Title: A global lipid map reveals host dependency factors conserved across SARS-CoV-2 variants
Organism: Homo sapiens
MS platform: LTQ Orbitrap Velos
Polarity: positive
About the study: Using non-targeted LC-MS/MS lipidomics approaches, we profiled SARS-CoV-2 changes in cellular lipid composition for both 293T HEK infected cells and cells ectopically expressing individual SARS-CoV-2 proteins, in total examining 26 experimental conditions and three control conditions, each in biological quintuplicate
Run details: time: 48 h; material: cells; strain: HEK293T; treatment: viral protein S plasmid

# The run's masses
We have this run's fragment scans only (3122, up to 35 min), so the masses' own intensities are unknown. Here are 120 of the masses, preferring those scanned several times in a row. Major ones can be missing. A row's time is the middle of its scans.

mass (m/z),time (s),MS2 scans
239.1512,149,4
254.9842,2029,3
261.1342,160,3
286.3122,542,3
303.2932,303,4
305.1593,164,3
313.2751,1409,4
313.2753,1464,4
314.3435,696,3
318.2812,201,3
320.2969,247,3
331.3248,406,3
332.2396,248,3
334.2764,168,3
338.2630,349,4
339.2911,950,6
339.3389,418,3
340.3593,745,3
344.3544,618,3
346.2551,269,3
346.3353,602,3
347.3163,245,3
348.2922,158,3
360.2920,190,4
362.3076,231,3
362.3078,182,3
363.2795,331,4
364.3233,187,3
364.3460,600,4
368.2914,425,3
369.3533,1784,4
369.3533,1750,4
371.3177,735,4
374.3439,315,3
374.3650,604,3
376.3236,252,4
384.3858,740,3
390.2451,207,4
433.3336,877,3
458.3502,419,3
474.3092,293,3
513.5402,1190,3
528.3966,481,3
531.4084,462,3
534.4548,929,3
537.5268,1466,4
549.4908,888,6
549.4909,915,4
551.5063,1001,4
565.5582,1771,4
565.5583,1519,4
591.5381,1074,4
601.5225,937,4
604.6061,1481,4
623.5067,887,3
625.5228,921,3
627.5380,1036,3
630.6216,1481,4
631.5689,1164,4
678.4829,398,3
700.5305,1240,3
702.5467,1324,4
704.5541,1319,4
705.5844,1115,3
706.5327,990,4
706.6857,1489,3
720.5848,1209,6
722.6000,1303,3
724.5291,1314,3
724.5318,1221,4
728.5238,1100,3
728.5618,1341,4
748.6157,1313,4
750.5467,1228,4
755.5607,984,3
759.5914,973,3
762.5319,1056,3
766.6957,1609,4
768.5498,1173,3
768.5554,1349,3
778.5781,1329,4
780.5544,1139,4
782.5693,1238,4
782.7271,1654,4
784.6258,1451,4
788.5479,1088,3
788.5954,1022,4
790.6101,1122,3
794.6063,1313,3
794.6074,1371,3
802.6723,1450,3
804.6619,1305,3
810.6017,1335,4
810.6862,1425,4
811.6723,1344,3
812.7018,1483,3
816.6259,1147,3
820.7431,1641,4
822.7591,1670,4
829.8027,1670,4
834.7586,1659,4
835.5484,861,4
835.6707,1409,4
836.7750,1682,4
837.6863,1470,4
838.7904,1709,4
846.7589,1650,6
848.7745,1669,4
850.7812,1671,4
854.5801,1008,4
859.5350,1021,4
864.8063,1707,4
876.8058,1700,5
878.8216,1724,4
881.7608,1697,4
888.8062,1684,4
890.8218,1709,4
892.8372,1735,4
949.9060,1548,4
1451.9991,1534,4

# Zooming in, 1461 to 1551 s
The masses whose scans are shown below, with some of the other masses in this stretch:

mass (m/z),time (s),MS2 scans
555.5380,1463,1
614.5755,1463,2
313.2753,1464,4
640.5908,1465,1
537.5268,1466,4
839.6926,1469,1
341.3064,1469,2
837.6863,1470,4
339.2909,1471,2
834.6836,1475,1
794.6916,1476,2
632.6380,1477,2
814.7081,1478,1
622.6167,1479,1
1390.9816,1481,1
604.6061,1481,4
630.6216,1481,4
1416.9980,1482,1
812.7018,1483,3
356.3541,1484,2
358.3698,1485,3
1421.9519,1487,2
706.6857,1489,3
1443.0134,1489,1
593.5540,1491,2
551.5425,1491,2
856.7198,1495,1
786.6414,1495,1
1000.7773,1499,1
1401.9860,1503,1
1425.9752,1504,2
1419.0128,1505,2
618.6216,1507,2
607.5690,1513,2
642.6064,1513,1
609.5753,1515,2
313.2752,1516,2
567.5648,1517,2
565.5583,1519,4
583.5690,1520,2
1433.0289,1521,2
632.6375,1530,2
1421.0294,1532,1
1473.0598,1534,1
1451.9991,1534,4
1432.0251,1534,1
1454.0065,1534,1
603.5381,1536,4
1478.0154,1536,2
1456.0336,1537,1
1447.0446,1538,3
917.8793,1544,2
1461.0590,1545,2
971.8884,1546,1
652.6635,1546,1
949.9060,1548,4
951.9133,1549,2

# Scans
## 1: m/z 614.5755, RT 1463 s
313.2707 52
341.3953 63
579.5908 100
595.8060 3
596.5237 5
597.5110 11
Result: Composition C37H76NO5+; not identified further. Much of the strong signal is not assigned to this ion.

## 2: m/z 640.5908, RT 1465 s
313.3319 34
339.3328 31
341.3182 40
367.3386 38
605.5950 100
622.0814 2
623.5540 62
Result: Tentative composition C39H78NO5+.

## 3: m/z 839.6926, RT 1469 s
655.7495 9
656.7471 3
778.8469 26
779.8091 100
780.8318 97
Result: Composition C47H95N2NaO6P+; not identified further. What was isolated is the M+2 isotope of that ion.

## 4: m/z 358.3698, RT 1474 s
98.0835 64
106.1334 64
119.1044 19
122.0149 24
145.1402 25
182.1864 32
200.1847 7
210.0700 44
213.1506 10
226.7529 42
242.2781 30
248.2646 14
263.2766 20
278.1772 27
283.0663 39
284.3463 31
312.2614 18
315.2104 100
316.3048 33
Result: Tentative composition C22H48NO2+.

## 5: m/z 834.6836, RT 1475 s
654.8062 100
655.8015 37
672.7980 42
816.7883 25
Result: Composition C48H93NNaO8+; not identified further. Another ion of the same compound would help confirm this.

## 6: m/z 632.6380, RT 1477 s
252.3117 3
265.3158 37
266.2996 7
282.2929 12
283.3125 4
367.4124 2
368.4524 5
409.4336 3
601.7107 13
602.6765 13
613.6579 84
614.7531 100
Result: Composition C42H82NO2+; not identified further. A better scan would help confirm this. Much of the strong signal is not assigned to this ion.

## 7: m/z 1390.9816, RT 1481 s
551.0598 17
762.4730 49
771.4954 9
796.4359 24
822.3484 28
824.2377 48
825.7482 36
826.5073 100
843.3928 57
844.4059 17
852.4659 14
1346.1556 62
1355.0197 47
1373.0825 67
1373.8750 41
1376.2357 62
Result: Tentative composition C75H142NO17P2+. A better scan would help confirm this.

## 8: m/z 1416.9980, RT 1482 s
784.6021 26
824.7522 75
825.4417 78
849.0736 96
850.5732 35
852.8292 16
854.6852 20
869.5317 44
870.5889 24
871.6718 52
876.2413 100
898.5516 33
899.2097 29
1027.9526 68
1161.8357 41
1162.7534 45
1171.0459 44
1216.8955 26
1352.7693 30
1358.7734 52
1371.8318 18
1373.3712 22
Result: Tentative composition C77H144NO17P2+. Much of the strong signal is not assigned to this ion.

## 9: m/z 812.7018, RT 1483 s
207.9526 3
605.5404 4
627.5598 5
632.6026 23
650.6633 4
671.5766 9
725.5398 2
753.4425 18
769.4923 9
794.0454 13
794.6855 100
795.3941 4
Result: Tentative composition C48H94NO8+. A better scan would help confirm this.

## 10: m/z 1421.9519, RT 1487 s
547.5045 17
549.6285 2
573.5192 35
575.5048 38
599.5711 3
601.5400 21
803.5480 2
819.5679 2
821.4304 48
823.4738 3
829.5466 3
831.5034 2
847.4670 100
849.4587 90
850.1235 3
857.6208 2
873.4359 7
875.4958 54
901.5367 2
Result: Tentative composition C77H140NaO17P2+. Another ion of the same compound would help confirm this. Much of the strong signal is not assigned to this ion.

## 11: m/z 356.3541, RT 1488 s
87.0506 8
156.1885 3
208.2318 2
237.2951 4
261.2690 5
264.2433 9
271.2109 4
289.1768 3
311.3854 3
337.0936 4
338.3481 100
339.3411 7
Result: Tentative composition C22H46NO2+.

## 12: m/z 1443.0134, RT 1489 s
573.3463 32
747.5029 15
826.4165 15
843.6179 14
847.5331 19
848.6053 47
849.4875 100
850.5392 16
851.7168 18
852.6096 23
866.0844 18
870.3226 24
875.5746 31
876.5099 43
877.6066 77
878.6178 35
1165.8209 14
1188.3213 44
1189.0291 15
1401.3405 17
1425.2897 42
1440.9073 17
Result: Tentative composition C79H146NO17P2+. Much of the strong signal is not assigned to this ion.

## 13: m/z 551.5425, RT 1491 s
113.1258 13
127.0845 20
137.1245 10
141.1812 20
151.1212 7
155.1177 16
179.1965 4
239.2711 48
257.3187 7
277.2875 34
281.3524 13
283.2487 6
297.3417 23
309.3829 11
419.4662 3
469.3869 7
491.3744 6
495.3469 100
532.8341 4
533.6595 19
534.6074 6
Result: Tentative composition C36H71O3+. Another ion of the same compound would help confirm this.

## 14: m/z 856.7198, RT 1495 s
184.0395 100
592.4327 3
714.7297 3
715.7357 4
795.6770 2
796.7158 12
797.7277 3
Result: Tentative composition C50H99NO7P+. A better scan would help confirm this.
Peaks: 715.7357: C49H95O2+ | 184.0395: C11H6NO2+

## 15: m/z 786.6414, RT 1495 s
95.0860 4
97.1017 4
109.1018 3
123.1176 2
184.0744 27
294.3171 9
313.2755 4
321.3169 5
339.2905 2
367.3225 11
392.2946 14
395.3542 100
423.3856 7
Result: Tentatively the lipid PE O-40:2 (C45H88NO7P, [M+H]+).
Peaks: 423.3856: C27H51O3+ | 395.3542: C25H47O3+ | 392.2946: C20H43NO4P+ | 367.3225: C23H43O3+ | 321.3169: C22H41O+ | 294.3171: C20H40N+ | 184.0744: C5H15NO4P+ | 97.1017: C7H13+ | 95.0860: C7H11+

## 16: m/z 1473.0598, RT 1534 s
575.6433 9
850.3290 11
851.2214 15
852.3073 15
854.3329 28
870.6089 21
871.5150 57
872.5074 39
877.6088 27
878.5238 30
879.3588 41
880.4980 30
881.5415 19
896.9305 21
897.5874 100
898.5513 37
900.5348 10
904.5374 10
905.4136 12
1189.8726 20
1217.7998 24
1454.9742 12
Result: Tentative composition C81H152NO17P2+. Much of the strong signal is not assigned to this ion.

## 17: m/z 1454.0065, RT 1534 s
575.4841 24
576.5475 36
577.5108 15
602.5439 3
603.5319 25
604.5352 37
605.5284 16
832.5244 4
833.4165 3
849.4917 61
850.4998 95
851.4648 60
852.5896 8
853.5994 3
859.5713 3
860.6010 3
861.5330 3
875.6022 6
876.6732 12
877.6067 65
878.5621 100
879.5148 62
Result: Tentative composition C79H146NaO17P2+. What was isolated is the M+2 isotope of that ion.

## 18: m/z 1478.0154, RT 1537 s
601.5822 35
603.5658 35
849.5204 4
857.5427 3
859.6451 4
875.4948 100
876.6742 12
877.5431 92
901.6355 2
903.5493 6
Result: Tentative composition C81H148NaO17P2+. A better scan would help confirm this. Much of the strong signal is not assigned to this ion.

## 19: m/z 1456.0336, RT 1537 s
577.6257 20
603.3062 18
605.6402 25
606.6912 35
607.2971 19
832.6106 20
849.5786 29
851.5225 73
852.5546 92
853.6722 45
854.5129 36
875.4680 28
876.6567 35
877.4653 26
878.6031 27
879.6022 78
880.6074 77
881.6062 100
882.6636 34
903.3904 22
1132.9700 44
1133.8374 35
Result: Tentative composition C81H149O17P2+. Another ion of the same compound would help confirm this. Much of the strong signal is not assigned to this ion.

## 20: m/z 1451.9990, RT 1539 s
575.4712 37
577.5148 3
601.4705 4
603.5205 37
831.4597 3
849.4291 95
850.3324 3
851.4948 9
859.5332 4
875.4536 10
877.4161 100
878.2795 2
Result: Tentative composition C79H146NaO17P2+. A better scan would help confirm this. Much of the strong signal is not assigned to this ion.

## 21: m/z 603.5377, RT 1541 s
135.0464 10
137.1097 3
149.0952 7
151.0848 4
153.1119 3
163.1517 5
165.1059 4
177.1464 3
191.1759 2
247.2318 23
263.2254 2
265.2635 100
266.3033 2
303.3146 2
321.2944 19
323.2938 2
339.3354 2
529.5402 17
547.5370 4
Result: Tentative composition C39H71O4+. Much of the strong signal is not assigned to this ion.

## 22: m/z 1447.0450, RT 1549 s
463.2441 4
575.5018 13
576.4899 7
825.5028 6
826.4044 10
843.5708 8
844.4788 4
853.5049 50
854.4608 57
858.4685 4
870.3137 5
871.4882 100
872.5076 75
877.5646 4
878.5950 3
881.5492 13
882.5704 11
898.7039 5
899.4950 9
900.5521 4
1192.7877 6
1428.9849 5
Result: Tentative composition C79H150NO17P2+. Much of the strong signal is not assigned to this ion.

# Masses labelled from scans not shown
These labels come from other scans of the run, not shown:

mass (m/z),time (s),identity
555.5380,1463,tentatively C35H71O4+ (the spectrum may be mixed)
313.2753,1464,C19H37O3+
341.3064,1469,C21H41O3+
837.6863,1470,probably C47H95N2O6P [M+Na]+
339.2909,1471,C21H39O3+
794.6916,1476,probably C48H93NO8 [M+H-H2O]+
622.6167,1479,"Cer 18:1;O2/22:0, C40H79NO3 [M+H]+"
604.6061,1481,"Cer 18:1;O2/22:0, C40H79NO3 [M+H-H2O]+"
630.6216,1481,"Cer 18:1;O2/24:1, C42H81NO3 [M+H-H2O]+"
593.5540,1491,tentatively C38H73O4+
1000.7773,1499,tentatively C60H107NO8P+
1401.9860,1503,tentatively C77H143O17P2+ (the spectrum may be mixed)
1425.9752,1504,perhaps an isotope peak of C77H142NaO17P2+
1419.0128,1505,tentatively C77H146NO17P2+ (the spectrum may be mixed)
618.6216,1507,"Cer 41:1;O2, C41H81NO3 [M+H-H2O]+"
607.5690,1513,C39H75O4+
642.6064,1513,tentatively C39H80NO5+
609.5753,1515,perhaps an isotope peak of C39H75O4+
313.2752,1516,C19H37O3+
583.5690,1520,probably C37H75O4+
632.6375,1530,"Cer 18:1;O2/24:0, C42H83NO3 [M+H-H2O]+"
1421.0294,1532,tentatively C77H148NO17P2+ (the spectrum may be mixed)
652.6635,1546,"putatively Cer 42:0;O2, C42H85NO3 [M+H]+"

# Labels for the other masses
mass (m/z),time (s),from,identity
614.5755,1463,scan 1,probably C37H76NO5+ (the spectrum may be mixed)
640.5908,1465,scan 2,tentatively C39H78NO5+
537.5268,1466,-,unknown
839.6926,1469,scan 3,perhaps an isotope peak of C47H95N2NaO6P+
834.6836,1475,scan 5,probably C48H93NNaO8+
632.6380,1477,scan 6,probably C42H82NO2+ (the spectrum may be mixed)
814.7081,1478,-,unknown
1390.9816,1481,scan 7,tentatively C75H142NO17P2+
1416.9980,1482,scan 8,tentatively C77H144NO17P2+ (the spectrum may be mixed)
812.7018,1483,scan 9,tentatively C48H94NO8+
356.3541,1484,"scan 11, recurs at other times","tentatively C22H46NO2+ (perhaps background, or a peak's tail)"
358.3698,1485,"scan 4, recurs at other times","tentatively C22H48NO2+ (perhaps background, or a peak's tail)"
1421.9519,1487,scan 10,tentatively C77H140NaO17P2+ (the spectrum may be mixed)
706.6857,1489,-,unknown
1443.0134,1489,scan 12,tentatively C79H146NO17P2+ (the spectrum may be mixed)
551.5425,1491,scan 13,tentatively C36H71O3+
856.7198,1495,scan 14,tentatively C50H99NO7P+
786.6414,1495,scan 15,"tentatively PE O-40:2, C45H88NO7P [M+H]+"
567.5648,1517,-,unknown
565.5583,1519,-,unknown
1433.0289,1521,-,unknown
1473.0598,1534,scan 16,tentatively C81H152NO17P2+ (the spectrum may be mixed)
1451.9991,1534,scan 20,tentatively C79H146NaO17P2+ (the spectrum may be mixed)
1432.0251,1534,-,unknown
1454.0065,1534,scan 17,perhaps an isotope peak of C79H146NaO17P2+
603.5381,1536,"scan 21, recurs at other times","tentatively C39H71O4+ (the spectrum may be mixed) (perhaps background, or a peak's tail)"
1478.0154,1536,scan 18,tentatively C81H148NaO17P2+ (the spectrum may be mixed)
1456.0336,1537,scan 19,tentatively C81H149O17P2+ (the spectrum may be mixed)
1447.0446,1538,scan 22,tentatively C79H150NO17P2+ (the spectrum may be mixed)
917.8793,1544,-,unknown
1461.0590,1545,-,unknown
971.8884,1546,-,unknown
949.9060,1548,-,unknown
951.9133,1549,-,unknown